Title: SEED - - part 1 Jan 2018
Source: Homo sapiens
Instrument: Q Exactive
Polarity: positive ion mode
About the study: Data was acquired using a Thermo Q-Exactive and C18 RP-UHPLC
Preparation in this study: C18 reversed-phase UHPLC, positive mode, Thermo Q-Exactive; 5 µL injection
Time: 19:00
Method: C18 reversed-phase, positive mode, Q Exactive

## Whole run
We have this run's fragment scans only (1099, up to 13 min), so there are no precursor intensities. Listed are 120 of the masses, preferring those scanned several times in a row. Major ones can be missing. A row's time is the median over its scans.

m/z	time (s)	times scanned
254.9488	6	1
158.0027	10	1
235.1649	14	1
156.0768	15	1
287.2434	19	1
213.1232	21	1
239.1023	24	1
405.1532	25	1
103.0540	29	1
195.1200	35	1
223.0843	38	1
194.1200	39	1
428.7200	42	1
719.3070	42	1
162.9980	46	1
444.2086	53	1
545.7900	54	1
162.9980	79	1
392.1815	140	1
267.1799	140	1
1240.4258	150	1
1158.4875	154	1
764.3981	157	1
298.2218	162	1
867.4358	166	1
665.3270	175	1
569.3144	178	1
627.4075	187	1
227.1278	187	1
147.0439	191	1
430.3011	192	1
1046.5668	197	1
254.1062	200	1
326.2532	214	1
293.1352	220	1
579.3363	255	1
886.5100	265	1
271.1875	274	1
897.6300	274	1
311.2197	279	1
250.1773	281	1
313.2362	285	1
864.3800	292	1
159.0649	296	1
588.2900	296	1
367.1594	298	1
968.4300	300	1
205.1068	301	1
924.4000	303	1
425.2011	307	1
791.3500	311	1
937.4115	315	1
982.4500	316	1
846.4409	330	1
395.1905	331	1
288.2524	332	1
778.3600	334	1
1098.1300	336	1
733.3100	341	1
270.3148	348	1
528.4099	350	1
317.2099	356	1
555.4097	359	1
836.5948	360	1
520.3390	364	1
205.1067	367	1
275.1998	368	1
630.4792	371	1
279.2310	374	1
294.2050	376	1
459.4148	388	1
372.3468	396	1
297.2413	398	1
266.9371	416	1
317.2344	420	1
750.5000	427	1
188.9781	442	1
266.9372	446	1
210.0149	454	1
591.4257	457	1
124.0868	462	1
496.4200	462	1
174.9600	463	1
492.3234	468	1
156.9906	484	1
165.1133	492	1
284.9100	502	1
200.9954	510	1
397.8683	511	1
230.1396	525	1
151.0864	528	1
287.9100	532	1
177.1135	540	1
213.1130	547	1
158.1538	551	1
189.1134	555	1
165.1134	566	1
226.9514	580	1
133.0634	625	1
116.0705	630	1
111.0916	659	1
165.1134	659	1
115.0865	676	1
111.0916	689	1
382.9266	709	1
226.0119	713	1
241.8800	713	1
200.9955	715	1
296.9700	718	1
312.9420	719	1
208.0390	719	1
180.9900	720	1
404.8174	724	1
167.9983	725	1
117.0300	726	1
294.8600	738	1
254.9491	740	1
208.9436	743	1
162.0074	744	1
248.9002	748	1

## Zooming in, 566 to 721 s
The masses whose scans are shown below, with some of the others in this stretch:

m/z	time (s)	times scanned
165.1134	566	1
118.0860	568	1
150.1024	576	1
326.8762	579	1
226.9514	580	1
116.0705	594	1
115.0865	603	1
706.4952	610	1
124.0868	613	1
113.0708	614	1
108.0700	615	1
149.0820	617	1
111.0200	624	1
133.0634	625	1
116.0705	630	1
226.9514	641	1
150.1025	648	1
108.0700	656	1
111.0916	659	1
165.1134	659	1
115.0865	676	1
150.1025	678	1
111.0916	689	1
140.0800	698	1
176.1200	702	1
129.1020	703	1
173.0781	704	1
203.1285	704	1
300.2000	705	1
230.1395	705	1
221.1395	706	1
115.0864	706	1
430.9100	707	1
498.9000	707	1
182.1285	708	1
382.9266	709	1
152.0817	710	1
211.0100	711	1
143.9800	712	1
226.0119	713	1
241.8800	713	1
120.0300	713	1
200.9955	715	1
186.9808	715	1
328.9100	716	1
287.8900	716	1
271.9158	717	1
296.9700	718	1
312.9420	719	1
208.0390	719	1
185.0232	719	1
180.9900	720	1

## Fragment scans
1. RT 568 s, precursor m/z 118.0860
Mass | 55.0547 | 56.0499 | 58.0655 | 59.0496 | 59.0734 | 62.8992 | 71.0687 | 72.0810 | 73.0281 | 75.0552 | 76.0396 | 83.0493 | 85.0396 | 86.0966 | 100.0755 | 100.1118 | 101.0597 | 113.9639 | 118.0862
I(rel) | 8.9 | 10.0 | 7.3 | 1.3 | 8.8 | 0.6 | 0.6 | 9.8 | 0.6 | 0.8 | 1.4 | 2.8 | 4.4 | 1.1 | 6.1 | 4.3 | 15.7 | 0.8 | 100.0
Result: Level 3: C5H11NO2 | [M+H]+ | 5-aminopentanoate or isomer | NCCCCC(=O)O. (Organic acids and derivatives > Carboxylic acids and derivatives).
Fragment ions: 55.0547: C4H7+ loss of CH5NO2; 56.0499: C3H6N+ loss of C2H6O2; 58.0655: C3H8N+ loss of C2H4O2; 59.0496: C3H7O+ loss of C2H5NO; 83.0493: C5H7O+ loss of H2O + NH3; 100.0755: C5H10NO+ loss of H2O; 101.0597: C5H9O2+ loss of NH3; 118.0862: C5H12NO2+ (precursor)

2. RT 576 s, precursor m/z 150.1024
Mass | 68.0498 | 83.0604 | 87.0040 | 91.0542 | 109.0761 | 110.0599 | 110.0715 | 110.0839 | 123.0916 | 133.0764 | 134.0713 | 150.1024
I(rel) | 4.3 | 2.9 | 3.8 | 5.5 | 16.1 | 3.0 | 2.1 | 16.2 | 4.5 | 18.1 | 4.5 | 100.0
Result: Composition C8H12N3+; not identified further. Confidence 0.99.
Fragment ions: 68.0498: C4H6N+ loss of C4H6N2; 83.0604: C4H7N2+ loss of C4H5N; 91.0542: C7H7+ loss of CH5N3; 109.0761: C6H9N2+ loss of C2H3N; 110.0715: C5H8N3+ loss of C3H4; 123.0916: C7H11N2+ loss of HCN; 133.0764: C8H9N2+ loss of NH3; 134.0713: C7H8N3+ loss of CH4; 150.1024: C8H12N3+ (precursor)

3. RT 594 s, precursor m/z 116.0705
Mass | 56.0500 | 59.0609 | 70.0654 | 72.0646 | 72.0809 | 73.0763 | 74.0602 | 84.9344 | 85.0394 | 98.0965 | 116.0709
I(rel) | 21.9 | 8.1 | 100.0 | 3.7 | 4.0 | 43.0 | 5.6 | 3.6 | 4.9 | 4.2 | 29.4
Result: [M+H]+ of C5H9NO2: Proline, O=C(O)C1CCCN1. Confidence 0.92. Class: Carboxylic acids and derivatives.
Ranked candidates for C5H9NO2 [M+H]+: Proline, O=C(O)C1CCCN1 0.92; other 0.08
Fragment ions: 56.0500: C3H6N+ loss of C2H4O2; 70.0654: C4H8N+ pyrrolinium (proline/pyrrolidine immonium); 72.0809: C4H10N+ loss of CO2; 74.0602: C3H8NO+ loss of C2H2O; 116.0709: C5H10NO2+ (precursor)

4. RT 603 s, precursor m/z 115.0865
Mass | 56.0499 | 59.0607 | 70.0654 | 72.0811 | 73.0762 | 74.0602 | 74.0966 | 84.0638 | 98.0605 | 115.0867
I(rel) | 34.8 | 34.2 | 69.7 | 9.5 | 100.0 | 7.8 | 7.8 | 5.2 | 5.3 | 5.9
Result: Likely formula C5H10N2O ([M+H]+, ion C5H11N2O+). Confidence 0.74.
Ranked candidates for C5H10N2O [M+H]+: N-ethanimidoyl-N-methylacetamide, CC(=N)N(C)C(C)=O 0.10; other 0.90
Fragment ions: 56.0499: C3H6N+ loss of C2H5NO; 59.0607: C2H7N2+ loss of C3H4O; 70.0654: C4H8N+ loss of CH3NO; 72.0811: C4H10N+ loss of HNCO; 73.0762: C3H9N2+ loss of C2H2O; 74.0602: C3H8NO+ loss of C2H3N; 98.0605: C5H8NO+ loss of NH3; 115.0867: C5H11N2O+ (precursor)

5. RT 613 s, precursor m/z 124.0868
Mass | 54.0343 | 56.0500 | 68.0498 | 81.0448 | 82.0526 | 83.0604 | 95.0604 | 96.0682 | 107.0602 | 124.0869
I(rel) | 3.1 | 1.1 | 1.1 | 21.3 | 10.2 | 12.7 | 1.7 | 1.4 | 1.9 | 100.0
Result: Composition C6H10N3+; not identified further. Confidence 1.00.
Fragment ions: 54.0343: C3H4N+ loss of C3H6N2; 56.0500: C3H6N+ loss of C3H4N2; 68.0498: C4H6N+ loss of C2H4N2; 81.0448: C4H5N2+ loss of C2H5N; 83.0604: C4H7N2+ loss of C2H3N; 95.0604: C5H7N2+ loss of CH3N; 107.0602: C6H7N2+ loss of NH3; 124.0869: C6H10N3+ (precursor)

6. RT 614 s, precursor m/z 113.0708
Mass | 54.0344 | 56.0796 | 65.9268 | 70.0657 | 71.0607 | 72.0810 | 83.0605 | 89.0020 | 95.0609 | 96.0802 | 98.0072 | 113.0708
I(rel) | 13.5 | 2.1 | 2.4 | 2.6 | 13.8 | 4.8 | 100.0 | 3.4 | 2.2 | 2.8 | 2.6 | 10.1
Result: Composition C5H9N2O+; not identified further. Confidence 1.00.
Ranked candidates for C5H8N2O [M+H]+: 2H-pyrimidin-1-ylmethanol, OCN1C=CC=NC1 0.24; N#CCCN1COC1 (in silico) 0.03; other 0.73
Fragment ions: 54.0344: C3H4N+ loss of C2H5NO; 71.0607: C3H7N2+ loss of C2H2O; 83.0605: C4H7N2+ loss of CH2O; 113.0708: C5H9N2O+ (precursor)

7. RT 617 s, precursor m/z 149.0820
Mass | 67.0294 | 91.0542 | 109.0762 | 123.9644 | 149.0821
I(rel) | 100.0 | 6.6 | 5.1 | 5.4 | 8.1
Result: Composition C7H9N4+; not identified further. Confidence 0.99.
Fragment ions: 67.0294: C3H3N2+ loss of C4H6N2; 109.0762: C6H9N2+ loss of CN2; 149.0821: C7H9N4+ (precursor)

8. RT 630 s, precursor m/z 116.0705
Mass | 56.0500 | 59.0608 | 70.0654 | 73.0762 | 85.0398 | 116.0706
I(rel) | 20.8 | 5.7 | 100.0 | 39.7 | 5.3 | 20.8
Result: [M+H]+ of C5H9NO2: Proline, O=C(O)C1CCCN1. Confidence 0.92. Class: Carboxylic acids and derivatives.
Ranked candidates for C5H9NO2 [M+H]+: Proline, O=C(O)C1CCCN1 0.92; other 0.08
Fragment ions: 56.0500: C3H6N+ loss of C2H4O2; 70.0654: C4H8N+ pyrrolinium (proline/pyrrolidine immonium); 116.0706: C5H10NO2+ (precursor)

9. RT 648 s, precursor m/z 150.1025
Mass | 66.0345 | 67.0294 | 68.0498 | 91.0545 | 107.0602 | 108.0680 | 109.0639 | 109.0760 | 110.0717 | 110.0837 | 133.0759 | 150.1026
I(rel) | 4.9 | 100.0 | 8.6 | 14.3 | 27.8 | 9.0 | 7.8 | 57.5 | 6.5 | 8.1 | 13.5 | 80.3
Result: Composition C8H12N3+; not identified further. Confidence 1.00.
Fragment ions: 66.0345: C4H4N+ loss of C4H8N2; 67.0294: C3H3N2+ loss of C5H9N; 68.0498: C4H6N+ loss of C4H6N2; 91.0545: C7H7+ loss of CH5N3; 107.0602: C6H7N2+ loss of C2H5N; 109.0760: C6H9N2+ loss of C2H3N; 110.0717: C5H8N3+ loss of C3H4; 133.0759: C8H9N2+ loss of NH3; 150.1026: C8H12N3+ (precursor)

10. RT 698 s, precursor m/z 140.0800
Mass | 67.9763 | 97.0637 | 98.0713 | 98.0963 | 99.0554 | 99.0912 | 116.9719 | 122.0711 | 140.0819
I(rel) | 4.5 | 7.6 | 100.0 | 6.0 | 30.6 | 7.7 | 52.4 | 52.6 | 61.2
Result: Composition C6H10N3O+; not identified further. Confidence 0.91.
Fragment ions: 98.0713: C4H8N3+ loss of C2H2O; 99.0554: C4H7N2O+ loss of C2H3N; 122.0711: C6H8N3+ loss of H2O; 140.0819: C6H10N3O+ (precursor)

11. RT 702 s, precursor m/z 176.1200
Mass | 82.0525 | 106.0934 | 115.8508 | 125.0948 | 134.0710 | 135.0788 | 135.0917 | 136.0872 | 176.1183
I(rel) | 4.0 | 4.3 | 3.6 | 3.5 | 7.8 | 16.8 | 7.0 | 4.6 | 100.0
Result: Composition C10H14N3+; not identified further. Confidence 0.91.
Fragment ions: 134.0710: C7H8N3+ loss of C3H6; 135.0788: C7H9N3+•; 135.0917: C8H11N2+ loss of C2H3N; 136.0872: C7H10N3+ loss of C3H4; 176.1183: C10H14N3+ (precursor)

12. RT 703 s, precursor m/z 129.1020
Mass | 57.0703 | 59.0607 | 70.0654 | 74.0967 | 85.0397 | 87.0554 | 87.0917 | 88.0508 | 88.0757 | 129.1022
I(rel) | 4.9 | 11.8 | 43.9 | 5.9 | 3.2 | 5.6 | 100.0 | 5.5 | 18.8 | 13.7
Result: Likely formula C6H12N2O ([M+H]+, ion C6H13N2O+). Confidence 0.97.
Ranked candidates for C6H12N2O [M+H]+: N-butanimidoylacetamide, CCCC(=N)NC(C)=O 0.11; CCN=C(C)NC(C)=O (in silico) 0.03; other 0.86
Fragment ions: 57.0703: C4H9+ loss of C2H4N2O; 59.0607: C2H7N2+ loss of C4H6O; 70.0654: C4H8N+ loss of C2H5NO; 74.0967: C4H12N+ loss of C2HNO; 87.0554: C3H7N2O+ loss of C3H6; 87.0917: C4H11N2+ loss of C2H2O; 88.0757: C4H10NO+ loss of C2H3N; 129.1022: C6H13N2O+ (precursor)

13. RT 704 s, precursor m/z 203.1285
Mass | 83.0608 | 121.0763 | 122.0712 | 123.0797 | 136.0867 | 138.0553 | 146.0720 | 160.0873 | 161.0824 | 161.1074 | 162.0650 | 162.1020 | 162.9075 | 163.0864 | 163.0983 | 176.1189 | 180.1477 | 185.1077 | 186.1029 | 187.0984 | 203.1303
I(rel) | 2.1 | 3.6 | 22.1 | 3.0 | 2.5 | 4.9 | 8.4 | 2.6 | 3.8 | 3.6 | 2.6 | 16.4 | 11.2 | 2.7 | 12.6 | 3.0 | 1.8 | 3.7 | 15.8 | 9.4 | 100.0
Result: Composition C11H15N4+; not identified further. Confidence 0.93.
Fragment ions: 83.0608: C4H7N2+; 121.0763: C7H9N2+ loss of C4H6N2; 122.0712: C6H8N3+ loss of C5H7N; 123.0797: C6H9N3+•; 136.0867: C7H10N3+ loss of C4H5N; 146.0720: C8H8N3+ loss of C3H7N; 160.0873: C9H10N3+ loss of C2H5N; 161.0824: C8H9N4+ loss of C3H6; 161.1074: C10H13N2+ loss of CH2N2; 162.1020: C9H12N3+ loss of C2H3N; 163.0983: C8H11N4+ loss of C3H4; 176.1189: C10H14N3+ loss of HCN; 186.1029: C11H12N3+ loss of NH3; 187.0984: C10H11N4+ loss of CH4; 203.1303: C11H15N4+ (precursor)

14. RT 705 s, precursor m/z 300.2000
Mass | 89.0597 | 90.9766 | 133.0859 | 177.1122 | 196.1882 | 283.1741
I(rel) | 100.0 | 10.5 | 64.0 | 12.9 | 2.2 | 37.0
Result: Hexaethylene glycol, OCCOCCOCCOCCOCCOCCO or a close isomer (C12H26O7, [M+NH4]+). Confidence 0.94. Class: Organooxygen compounds.
Ranked candidates for C12H26O7 [M+NH4]+: Hexaethylene glycol, OCCOCCOCCOCCOCCOCCO 0.47; other 0.53
Fragment ions: 89.0597: C4H9O2+; 133.0859: C6H13O3+; 283.1741: C12H27O7+ loss of NH3

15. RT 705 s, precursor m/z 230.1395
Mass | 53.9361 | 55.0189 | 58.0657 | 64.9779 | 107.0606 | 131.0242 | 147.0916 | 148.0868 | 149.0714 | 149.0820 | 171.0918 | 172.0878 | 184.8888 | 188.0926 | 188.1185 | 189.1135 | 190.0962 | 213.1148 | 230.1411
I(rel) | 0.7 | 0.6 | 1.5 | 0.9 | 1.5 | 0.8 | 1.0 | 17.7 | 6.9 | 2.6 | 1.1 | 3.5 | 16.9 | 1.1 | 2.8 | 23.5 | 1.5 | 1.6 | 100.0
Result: Composition C12H16N5+; not identified further. Confidence 0.94.
Fragment ions: 58.0657: C3H8N+; 107.0606: C6H7N2+; 147.0916: C9H11N2+ loss of C3H5N3; 148.0868: C8H10N3+ loss of C4H6N2; 149.0820: C7H9N4+ loss of C5H7N; 171.0918: C11H11N2+ loss of CH5N3; 172.0878: C10H10N3+ loss of C2H6N2; 188.0926: C9H10N5+ loss of C3H6; 188.1185: C11H14N3+ loss of CH2N2; 189.1135: C10H13N4+ loss of C2H3N; 230.1411: C12H16N5+ (precursor)

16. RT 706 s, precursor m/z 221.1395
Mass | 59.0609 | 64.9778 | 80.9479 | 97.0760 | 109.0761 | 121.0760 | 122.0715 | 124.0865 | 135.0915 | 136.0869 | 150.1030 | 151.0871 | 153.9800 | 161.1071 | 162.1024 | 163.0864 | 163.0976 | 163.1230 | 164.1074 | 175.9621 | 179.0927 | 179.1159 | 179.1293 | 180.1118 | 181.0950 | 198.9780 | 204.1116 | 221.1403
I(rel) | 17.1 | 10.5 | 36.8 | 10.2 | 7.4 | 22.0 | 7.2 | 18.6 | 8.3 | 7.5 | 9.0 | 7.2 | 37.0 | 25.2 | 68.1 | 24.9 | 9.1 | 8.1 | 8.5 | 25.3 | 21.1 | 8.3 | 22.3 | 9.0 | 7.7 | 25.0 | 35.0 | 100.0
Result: Composition C11H17N4O+; not identified further. Another ion of the same compound would help confirm this. Confidence 0.97.
Fragment ions: 59.0609: C2H7N2+; 97.0760: C5H9N2+; 109.0761: C6H9N2+; 121.0760: C7H9N2+; 122.0715: C6H8N3+ loss of C5H9NO; 124.0865: C6H10N3+ loss of C5H7NO; 135.0915: C8H11N2+ loss of C3H6N2O; 136.0869: C7H10N3+ loss of C4H7NO; 150.1030: C8H12N3+ loss of C3H5NO; 151.0871: C8H11N2O+ loss of C3H6N2; 161.1071: C10H13N2+ loss of CH4N2O; 162.1024: C9H12N3+ loss of C2H5NO; 163.0864: C9H11N2O+ loss of C2H6N2; 163.0976: C8H11N4+ loss of C3H6O; 163.1230: C10H15N2+ loss of CH2N2O; 164.1074: C10H14NO+ loss of CH3N3; 179.0927: C8H11N4O+ loss of C3H6; 179.1293: C9H15N4+ loss of C2H2O; 221.1403: C11H17N4O+ (precursor)

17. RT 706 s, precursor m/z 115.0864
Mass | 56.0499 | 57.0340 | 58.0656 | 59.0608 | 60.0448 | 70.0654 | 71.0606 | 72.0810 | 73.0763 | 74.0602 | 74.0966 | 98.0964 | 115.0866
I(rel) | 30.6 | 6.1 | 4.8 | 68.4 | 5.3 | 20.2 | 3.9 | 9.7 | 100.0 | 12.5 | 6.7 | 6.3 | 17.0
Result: Likely formula C5H10N2O ([M+H]+, ion C5H11N2O+). Confidence 0.89.
Ranked candidates for C5H10N2O [M+H]+: N-(1-aminopropylidene)acetamide, CCC(N)=NC(C)=O 0.06; N-ethanimidoyl-N-methylacetamide, CC(=N)N(C)C(C)=O 0.05; other 0.89
Fragment ions: 56.0499: C3H6N+ loss of C2H5NO; 57.0340: C3H5O+ loss of C2H6N2; 58.0656: C3H8N+ loss of C2H3NO; 59.0608: C2H7N2+ loss of C3H4O; 60.0448: C2H6NO+ loss of C3H5N; 70.0654: C4H8N+ loss of CH3NO; 72.0810: C4H10N+ loss of HNCO; 73.0763: C3H9N2+ loss of C2H2O; 74.0602: C3H8NO+ loss of C2H3N; 115.0866: C5H11N2O+ (precursor)

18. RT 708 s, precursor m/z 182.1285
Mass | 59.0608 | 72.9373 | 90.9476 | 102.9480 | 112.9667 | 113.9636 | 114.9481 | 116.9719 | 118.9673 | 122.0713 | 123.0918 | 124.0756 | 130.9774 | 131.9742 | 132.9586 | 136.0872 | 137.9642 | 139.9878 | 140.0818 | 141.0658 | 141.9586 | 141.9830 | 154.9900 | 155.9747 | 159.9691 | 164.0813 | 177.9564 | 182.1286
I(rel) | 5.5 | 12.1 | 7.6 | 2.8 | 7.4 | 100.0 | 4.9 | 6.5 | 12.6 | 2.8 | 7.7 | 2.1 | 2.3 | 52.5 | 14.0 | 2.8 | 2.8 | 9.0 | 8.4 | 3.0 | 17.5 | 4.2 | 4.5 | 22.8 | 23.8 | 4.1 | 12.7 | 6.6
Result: Best ion formula, uncertain: C9H16N3O+. Another ion of the same compound would help confirm this. Much of the strong signal is not assigned to this ion.

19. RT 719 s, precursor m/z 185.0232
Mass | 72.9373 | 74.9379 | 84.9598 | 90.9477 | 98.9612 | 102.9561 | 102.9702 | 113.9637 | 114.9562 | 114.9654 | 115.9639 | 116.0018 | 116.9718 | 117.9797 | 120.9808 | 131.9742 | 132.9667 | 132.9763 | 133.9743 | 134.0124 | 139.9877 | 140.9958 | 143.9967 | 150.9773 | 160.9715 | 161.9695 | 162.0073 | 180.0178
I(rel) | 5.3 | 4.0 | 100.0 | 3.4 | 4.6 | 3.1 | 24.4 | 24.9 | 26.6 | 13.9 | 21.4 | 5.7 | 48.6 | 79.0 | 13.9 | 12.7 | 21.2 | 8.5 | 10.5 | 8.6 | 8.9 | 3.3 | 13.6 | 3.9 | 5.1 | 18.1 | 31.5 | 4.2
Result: Likely inorganic or metal-containing ion. Confidence 0.80.

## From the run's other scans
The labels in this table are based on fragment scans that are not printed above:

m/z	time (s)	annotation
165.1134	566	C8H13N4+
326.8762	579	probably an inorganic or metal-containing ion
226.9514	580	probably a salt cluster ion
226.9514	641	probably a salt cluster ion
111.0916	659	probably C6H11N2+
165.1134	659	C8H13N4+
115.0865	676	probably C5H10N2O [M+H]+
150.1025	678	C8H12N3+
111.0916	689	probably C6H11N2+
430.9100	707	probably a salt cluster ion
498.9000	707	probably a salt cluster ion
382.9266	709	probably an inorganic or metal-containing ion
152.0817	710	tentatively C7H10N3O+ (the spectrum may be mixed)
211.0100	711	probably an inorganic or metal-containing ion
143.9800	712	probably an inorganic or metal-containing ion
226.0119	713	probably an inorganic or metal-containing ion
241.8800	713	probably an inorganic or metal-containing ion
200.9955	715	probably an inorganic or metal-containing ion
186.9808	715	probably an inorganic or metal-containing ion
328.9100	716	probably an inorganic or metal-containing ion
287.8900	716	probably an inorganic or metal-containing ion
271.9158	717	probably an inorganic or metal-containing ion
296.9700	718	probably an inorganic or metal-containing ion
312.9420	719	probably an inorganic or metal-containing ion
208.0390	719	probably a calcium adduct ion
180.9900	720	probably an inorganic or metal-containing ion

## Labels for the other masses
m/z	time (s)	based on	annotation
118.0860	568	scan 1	tentatively 5-aminopentanoate or an isomer, C5H11NO2 [M+H]+
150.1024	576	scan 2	C8H12N3+
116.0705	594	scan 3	Proline, C5H9NO2 [M+H]+
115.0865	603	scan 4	probably C5H10N2O [M+H]+
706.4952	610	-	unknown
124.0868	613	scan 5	C6H10N3+
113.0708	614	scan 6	C5H9N2O+
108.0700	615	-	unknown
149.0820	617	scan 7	C7H9N4+
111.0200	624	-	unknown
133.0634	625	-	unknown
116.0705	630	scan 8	Proline, C5H9NO2 [M+H]+
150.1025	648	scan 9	C8H12N3+
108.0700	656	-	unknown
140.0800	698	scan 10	C6H10N3O+
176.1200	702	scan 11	C10H14N3+
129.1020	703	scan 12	probably C6H12N2O [M+H]+
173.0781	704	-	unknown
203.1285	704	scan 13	C11H15N4+
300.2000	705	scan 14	Hexaethylene glycol or an isomer, C12H26O7 [M+NH4]+, usually a lab contaminant
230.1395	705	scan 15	C12H16N5+
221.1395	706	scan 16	probably C11H17N4O+
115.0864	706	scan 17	probably C5H10N2O [M+H]+
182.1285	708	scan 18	tentatively C9H16N3O+ (the spectrum may be mixed)
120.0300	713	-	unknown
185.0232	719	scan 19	probably an inorganic or metal-containing ion